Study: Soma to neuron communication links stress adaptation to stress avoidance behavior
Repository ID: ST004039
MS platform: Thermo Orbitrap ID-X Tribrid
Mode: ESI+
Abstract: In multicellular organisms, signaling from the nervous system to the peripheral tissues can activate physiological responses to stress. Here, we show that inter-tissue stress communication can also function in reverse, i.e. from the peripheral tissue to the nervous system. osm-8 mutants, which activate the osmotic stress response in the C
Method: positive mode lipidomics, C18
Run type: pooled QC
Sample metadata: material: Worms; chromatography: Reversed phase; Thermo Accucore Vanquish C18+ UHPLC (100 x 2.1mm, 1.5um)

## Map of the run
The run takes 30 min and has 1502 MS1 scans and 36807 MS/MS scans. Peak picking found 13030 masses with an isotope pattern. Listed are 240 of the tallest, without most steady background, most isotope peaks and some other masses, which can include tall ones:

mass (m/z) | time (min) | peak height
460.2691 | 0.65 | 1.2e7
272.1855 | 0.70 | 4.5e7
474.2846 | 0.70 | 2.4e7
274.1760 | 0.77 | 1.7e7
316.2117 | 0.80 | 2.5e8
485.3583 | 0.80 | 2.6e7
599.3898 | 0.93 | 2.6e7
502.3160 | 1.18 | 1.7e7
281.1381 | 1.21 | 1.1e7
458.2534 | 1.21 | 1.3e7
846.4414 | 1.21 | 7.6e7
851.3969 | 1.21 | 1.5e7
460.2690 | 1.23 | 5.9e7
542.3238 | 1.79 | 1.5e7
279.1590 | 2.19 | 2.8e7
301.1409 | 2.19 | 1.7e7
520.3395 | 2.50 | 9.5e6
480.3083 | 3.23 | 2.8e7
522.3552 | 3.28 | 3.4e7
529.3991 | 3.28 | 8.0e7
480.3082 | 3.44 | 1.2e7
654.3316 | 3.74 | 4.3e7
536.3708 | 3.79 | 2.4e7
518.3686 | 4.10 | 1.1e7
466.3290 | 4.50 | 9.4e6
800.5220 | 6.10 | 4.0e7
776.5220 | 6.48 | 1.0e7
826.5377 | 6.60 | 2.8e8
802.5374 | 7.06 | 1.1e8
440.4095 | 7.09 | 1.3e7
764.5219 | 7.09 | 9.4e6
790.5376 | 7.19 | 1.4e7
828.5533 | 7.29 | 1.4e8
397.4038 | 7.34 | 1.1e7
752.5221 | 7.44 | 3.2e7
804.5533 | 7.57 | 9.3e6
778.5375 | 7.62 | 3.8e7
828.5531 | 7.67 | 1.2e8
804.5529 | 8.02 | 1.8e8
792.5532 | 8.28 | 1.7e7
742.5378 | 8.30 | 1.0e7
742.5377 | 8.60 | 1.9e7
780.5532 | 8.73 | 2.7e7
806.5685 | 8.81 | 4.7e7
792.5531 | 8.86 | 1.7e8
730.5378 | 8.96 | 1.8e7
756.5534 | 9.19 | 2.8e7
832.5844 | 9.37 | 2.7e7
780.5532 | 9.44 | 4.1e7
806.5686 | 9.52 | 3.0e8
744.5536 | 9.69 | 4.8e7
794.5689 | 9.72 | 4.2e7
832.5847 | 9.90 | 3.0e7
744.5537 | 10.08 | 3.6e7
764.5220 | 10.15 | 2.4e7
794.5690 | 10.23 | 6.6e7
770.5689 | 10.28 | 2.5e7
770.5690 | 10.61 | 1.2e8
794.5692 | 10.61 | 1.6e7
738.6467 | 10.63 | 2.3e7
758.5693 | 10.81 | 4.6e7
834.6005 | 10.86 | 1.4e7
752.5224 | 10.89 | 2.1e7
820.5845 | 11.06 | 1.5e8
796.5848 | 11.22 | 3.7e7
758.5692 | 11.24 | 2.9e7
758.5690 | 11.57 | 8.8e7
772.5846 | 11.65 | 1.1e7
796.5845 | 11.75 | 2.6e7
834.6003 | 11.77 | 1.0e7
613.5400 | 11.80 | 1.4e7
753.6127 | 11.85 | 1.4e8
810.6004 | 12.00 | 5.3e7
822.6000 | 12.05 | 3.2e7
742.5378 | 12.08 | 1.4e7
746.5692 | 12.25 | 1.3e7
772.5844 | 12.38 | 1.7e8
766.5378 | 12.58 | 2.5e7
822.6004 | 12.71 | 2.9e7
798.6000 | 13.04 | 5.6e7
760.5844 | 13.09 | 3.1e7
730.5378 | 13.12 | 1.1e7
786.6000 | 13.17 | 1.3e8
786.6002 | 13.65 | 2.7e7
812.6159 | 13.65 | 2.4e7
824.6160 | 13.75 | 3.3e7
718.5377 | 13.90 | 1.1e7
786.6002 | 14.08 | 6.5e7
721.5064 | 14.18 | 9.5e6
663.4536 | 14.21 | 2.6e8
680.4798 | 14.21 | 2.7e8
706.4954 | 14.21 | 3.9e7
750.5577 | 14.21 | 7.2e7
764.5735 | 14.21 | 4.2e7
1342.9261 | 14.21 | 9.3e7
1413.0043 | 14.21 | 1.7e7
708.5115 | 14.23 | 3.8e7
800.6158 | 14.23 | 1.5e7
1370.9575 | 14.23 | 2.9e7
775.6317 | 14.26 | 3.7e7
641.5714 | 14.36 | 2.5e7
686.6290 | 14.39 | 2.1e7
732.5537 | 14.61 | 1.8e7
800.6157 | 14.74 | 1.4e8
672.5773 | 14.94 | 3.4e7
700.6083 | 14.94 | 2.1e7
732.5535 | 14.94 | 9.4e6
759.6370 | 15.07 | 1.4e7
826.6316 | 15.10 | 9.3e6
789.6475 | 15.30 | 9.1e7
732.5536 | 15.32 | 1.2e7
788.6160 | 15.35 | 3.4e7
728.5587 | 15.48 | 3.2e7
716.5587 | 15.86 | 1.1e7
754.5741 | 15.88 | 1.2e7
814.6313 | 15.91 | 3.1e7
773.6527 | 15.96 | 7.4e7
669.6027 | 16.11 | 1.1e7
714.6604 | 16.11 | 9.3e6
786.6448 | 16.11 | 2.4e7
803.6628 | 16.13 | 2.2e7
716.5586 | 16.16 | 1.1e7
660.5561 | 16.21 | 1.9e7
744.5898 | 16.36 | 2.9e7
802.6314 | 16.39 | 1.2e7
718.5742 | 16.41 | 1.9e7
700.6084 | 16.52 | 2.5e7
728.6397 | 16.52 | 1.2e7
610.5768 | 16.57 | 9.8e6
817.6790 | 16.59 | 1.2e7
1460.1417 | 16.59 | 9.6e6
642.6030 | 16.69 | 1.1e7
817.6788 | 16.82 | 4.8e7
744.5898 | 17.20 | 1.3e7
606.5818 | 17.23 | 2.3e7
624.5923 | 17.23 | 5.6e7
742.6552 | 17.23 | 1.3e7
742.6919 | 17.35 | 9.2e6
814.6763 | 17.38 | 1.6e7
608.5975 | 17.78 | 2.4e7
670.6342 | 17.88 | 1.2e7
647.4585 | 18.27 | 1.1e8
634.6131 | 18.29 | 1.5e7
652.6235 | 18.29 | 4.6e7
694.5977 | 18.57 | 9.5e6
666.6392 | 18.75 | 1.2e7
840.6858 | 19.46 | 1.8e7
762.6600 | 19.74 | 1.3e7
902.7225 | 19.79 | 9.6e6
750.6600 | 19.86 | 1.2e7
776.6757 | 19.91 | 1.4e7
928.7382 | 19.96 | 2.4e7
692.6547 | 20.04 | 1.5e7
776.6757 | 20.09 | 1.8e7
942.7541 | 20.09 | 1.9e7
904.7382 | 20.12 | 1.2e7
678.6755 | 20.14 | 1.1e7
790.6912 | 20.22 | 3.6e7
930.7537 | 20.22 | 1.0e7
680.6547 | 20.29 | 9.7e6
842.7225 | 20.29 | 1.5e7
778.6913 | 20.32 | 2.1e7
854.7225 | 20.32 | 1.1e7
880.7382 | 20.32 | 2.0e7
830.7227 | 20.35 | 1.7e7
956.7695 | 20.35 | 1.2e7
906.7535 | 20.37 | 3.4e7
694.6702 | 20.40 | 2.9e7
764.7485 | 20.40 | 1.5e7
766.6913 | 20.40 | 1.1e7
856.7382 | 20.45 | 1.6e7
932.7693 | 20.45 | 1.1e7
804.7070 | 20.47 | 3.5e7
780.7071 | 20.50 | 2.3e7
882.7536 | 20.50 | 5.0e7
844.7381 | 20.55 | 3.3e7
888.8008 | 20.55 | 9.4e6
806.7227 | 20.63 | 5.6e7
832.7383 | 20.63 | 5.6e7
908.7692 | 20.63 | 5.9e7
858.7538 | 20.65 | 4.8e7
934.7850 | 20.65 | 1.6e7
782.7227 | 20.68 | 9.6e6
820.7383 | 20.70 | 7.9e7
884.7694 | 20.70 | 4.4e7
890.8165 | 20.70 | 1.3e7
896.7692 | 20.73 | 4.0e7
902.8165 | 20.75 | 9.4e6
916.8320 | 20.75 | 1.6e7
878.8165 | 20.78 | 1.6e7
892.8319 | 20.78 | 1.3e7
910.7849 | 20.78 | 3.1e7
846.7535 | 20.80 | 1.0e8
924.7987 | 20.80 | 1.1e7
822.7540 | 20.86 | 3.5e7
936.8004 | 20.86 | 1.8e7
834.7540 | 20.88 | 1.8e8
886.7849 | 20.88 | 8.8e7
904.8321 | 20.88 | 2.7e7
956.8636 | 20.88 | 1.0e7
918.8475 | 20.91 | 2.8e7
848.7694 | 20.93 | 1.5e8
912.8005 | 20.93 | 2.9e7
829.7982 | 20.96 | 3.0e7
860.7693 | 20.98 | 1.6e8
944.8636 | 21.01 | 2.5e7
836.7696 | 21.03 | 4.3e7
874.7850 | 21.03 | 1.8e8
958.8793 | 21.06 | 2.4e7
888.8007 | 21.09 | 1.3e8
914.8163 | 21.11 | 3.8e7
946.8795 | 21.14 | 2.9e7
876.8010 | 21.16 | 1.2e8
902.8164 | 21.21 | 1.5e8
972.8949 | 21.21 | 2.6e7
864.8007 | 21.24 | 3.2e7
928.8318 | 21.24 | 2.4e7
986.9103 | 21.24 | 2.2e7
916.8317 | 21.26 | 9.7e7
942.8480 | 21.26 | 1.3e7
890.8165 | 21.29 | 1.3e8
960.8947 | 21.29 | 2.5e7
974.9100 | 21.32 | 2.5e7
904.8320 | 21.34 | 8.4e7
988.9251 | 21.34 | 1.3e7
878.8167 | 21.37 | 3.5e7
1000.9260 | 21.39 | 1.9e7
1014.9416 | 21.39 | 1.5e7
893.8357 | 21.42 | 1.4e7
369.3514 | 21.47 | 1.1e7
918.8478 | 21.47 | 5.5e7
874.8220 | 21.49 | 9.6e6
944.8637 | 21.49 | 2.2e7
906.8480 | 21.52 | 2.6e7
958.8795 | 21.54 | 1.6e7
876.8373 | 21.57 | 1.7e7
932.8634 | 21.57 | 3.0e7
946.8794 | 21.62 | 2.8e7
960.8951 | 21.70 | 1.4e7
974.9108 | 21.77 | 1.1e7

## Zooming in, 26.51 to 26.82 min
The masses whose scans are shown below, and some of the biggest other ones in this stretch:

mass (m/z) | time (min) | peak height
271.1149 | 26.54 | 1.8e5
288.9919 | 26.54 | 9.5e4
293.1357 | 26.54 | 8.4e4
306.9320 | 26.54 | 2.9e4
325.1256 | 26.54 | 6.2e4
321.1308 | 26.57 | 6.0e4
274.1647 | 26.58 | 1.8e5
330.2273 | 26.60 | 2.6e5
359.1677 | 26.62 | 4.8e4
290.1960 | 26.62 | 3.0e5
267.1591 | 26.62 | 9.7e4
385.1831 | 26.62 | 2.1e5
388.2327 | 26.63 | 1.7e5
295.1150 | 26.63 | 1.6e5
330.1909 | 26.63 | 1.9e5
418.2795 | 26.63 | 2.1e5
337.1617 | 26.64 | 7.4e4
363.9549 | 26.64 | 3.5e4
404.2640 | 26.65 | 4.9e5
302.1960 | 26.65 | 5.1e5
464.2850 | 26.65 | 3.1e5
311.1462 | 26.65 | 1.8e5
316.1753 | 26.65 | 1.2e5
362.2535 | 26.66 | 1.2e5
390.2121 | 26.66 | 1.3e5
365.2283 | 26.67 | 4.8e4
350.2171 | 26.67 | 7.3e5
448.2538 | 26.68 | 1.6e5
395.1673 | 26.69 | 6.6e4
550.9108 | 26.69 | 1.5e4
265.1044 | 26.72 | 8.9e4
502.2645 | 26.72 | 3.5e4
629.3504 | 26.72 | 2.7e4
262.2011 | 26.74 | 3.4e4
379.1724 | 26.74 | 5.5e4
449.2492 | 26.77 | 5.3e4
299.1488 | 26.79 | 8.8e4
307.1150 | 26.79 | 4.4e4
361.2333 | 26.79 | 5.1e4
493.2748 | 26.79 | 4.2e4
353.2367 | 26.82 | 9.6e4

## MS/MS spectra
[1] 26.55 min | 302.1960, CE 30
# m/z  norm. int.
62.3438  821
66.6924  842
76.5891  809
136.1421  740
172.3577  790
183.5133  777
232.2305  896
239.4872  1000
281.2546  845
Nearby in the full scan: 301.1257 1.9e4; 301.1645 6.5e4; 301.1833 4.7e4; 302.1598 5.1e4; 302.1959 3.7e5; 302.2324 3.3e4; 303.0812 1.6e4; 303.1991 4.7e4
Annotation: Best ion formula, uncertain: C15H28NO5+. A better scan would help confirm this. Some main peaks are unassigned, so the spectrum may be mixed.

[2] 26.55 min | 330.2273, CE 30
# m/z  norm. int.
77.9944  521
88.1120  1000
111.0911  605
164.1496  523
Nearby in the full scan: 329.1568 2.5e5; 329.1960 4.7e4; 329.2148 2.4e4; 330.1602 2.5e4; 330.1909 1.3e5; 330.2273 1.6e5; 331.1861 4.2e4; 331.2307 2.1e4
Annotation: Composition C17H32NO5+; not identified further. A better scan would help confirm this. Estimated probability 0.95. The spectrum may be mixed.
Candidates for C17H28O5 [M+NH4]+, with the chance of each:
  Arteether, CCOC1OC2OC3(C)CCC4C(C)CCC(C1C)C24OO3: 28%
  not listed: 72%
Peak assignments:
  m/z 88.1120 C5H14N+

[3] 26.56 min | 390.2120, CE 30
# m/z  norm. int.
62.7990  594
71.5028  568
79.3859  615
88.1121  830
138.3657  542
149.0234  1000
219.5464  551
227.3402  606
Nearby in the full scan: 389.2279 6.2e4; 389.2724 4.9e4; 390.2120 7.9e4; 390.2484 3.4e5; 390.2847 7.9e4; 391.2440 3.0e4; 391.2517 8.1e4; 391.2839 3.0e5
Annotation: Best ion formula, uncertain: C18H32NO8+. A better scan would help confirm this. Some main peaks are unassigned, so the spectrum may be mixed. The spectrum may be mixed.

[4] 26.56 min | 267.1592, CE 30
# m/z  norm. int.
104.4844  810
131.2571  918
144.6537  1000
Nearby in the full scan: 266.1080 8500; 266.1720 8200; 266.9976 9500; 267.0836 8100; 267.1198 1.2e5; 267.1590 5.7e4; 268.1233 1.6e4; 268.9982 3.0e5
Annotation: Best ion formula, uncertain: C15H23O4+. A better scan would help confirm this. The spectrum may be mixed.

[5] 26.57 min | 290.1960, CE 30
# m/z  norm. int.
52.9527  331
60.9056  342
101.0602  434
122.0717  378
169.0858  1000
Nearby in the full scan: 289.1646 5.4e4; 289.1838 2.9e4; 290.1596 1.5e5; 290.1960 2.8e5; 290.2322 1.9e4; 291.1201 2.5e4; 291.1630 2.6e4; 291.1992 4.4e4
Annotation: Best ion formula, uncertain: C14H28NO5+. Another ion of the same compound would help confirm this. Some main peaks are unassigned, so the spectrum may be mixed.

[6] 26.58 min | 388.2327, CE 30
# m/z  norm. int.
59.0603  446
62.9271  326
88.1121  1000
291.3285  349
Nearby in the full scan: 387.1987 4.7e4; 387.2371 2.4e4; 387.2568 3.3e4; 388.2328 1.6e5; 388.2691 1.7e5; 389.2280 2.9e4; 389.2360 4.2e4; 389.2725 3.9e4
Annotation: Best ion formula, uncertain: C19H34NO7+. Another ion of the same compound would help confirm this. Some main peaks are unassigned, so the spectrum may be mixed. The spectrum may be mixed.

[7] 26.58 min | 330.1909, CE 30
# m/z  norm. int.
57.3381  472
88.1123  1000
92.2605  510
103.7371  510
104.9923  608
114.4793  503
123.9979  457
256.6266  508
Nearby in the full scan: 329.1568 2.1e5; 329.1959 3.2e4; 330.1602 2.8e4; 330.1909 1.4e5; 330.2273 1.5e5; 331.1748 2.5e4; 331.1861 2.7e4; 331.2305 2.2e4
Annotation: Best ion formula, uncertain: C16H28NO6+. A better scan would help confirm this. Some main peaks are unassigned, so the spectrum may be mixed. The spectrum may be mixed.

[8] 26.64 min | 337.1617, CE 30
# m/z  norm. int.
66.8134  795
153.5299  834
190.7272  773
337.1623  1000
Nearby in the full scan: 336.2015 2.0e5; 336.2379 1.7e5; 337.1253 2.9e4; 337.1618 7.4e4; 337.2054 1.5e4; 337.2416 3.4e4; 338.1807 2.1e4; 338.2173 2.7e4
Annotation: Best ion formula, uncertain: C16H26NaO6+. Another ion of the same compound would help confirm this. Some main peaks are unassigned, so the spectrum may be mixed. The spectrum may be mixed.

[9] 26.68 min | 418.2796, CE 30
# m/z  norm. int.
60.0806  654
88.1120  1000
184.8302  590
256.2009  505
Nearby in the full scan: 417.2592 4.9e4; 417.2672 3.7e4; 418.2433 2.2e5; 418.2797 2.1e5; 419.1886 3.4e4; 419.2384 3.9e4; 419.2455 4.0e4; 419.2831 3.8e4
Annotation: Best ion formula, uncertain: C21H40NO7+. Another ion of the same compound would help confirm this. Estimated probability 0.66. The spectrum may be mixed.
Peak assignments:
  m/z 60.0806 C3H10N+
  m/z 88.1120 C5H14N+

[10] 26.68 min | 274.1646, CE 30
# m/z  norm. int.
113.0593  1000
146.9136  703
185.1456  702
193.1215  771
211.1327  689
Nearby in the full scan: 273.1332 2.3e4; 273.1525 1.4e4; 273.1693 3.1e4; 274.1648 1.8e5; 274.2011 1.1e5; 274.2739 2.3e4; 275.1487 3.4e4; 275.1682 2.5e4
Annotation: Composition C13H24NO5+; not identified further. A better scan would help confirm this. Estimated probability 0.95.
Peak assignments:
  m/z 113.0593 C6H9O2+
  m/z 193.1215 C12H17O2+
  m/z 211.1327 C12H19O3+

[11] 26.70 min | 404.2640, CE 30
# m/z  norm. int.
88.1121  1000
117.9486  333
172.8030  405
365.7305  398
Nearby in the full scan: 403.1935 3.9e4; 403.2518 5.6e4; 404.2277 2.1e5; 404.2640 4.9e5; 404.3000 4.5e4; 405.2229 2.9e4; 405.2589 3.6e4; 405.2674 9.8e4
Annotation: Best ion formula, uncertain: C20H38NO7+. Another ion of the same compound would help confirm this. Some main peaks are unassigned, so the spectrum may be mixed.

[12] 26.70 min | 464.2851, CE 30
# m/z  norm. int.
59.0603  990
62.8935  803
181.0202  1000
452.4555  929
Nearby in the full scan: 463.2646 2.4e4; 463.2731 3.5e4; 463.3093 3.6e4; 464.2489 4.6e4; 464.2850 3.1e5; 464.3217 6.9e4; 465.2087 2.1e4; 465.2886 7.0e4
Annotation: Best ion formula, uncertain: C22H42NO9+. A better scan would help confirm this. Some main peaks are unassigned, so the spectrum may be mixed.

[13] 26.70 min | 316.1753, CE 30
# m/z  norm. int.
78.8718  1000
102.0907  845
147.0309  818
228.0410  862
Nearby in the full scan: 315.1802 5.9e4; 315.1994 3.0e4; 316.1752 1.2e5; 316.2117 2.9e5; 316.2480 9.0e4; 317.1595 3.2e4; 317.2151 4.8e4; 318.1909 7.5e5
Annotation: Best ion formula, uncertain: C15H26NO6+. A better scan would help confirm this. Some main peaks are unassigned, so the spectrum may be mixed. The spectrum may be mixed.

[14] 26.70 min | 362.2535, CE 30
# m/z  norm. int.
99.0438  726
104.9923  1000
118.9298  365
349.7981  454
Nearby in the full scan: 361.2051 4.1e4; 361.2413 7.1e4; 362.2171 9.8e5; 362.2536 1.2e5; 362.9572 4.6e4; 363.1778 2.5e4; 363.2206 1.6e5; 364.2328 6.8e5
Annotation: Composition C18H36NO6+; not identified further. A better scan would help confirm this. Some main peaks are unassigned, so the spectrum may be mixed. The spectrum may be mixed.

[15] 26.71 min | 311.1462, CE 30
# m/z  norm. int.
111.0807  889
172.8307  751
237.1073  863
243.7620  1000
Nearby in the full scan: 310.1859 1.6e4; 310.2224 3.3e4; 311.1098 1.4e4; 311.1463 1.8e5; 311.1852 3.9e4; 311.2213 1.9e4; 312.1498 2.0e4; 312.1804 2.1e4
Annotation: Best ion formula, uncertain: C14H24NaO6+. A better scan would help confirm this. Some main peaks are unassigned, so the spectrum may be mixed.

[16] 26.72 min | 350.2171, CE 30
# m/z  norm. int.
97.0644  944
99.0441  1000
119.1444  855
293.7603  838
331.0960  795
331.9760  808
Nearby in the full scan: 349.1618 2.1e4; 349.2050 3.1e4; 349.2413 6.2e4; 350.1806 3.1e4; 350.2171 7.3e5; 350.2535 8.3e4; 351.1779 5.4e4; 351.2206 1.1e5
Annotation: Composition C16H32NO7+; not identified further. A better scan would help confirm this. Some main peaks are unassigned, so the spectrum may be mixed.

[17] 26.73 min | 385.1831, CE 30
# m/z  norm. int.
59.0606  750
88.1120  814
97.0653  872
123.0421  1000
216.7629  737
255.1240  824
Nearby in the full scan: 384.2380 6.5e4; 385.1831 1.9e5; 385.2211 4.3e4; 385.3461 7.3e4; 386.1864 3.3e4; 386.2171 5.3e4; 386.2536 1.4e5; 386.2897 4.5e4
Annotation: Composition C17H30NaO8+; not identified further. Another ion of the same compound would help confirm this.

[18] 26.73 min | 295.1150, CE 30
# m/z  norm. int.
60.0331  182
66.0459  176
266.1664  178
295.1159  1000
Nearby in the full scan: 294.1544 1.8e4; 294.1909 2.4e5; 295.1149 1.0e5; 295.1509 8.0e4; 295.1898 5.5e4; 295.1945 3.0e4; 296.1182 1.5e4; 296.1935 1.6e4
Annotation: Best ion formula, uncertain: C13H20NaO6+. Another ion of the same compound would help confirm this. The spectrum may be mixed.

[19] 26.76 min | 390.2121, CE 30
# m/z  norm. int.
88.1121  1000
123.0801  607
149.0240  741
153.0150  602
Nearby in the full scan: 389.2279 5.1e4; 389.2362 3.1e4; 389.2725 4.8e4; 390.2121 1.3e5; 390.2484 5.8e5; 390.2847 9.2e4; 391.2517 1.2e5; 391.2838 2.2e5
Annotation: Best ion formula, uncertain: C18H32NO8+. A better scan would help confirm this. Estimated probability 0.86. The spectrum may be mixed.
Peak assignments:
  m/z 88.1121 C5H14N+
  m/z 123.0801 C8H11O+

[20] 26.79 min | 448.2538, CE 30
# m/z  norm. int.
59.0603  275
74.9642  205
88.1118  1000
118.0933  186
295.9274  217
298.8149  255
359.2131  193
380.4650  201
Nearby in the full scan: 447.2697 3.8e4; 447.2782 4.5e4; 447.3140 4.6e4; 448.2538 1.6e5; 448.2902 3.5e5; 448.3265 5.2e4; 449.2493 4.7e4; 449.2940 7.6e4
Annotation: Low-mass fragments fit 88.1118 C5H14N+, 59.0603 C2H7N2+. The spectrum may be mixed.

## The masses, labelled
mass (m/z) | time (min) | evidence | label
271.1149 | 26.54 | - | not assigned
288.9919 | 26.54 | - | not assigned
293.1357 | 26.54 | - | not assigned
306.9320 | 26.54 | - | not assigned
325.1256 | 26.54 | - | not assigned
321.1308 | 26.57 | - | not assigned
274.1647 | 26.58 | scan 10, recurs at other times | probably C13H24NO5+ (perhaps background, or a peak's tail)
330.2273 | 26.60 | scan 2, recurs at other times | probably C17H32NO5+ (the spectrum may be mixed) (perhaps background, or a peak's tail)
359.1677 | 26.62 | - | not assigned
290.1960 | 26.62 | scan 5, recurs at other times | tentatively C14H28NO5+ (the spectrum may be mixed) (perhaps background, or a peak's tail)
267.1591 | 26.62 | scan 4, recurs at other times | tentatively C15H23O4+ (the spectrum may be mixed) (perhaps background, or a peak's tail)
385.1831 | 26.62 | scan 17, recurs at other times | probably C17H30NaO8+ (perhaps background, or a peak's tail)
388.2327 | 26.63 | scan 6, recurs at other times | tentatively C19H34NO7+ (the spectrum may be mixed) (perhaps background, or a peak's tail)
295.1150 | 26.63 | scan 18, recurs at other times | tentatively C13H20NaO6+ (the spectrum may be mixed) (perhaps background, or a peak's tail)
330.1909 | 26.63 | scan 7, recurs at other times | tentatively C16H28NO6+ (the spectrum may be mixed) (perhaps background, or a peak's tail)
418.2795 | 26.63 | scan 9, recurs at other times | tentatively C21H40NO7+ (the spectrum may be mixed) (perhaps background, or a peak's tail)
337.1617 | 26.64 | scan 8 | tentatively C16H26NaO6+ (the spectrum may be mixed)
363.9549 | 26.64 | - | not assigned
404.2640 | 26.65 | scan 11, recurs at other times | tentatively C20H38NO7+ (the spectrum may be mixed) (perhaps background, or a peak's tail)
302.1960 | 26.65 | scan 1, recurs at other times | tentatively C15H28NO5+ (the spectrum may be mixed) (perhaps background, or a peak's tail)
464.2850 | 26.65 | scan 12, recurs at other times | tentatively C22H42NO9+ (the spectrum may be mixed) (perhaps background, or a peak's tail)
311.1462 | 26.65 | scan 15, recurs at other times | tentatively C14H24NaO6+ (the spectrum may be mixed) (perhaps background, or a peak's tail)
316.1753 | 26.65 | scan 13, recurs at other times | tentatively C15H26NO6+ (the spectrum may be mixed) (perhaps background, or a peak's tail)
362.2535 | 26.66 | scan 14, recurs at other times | probably C18H36NO6+ (the spectrum may be mixed) (perhaps background, or a peak's tail)
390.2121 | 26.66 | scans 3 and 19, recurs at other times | tentatively C18H32NO8+ (the spectrum may be mixed) (perhaps background, or a peak's tail)
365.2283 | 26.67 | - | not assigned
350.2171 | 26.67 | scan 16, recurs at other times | probably C16H32NO7+ (the spectrum may be mixed) (perhaps background, or a peak's tail)
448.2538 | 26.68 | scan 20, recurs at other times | not assigned (perhaps background, or a peak's tail)
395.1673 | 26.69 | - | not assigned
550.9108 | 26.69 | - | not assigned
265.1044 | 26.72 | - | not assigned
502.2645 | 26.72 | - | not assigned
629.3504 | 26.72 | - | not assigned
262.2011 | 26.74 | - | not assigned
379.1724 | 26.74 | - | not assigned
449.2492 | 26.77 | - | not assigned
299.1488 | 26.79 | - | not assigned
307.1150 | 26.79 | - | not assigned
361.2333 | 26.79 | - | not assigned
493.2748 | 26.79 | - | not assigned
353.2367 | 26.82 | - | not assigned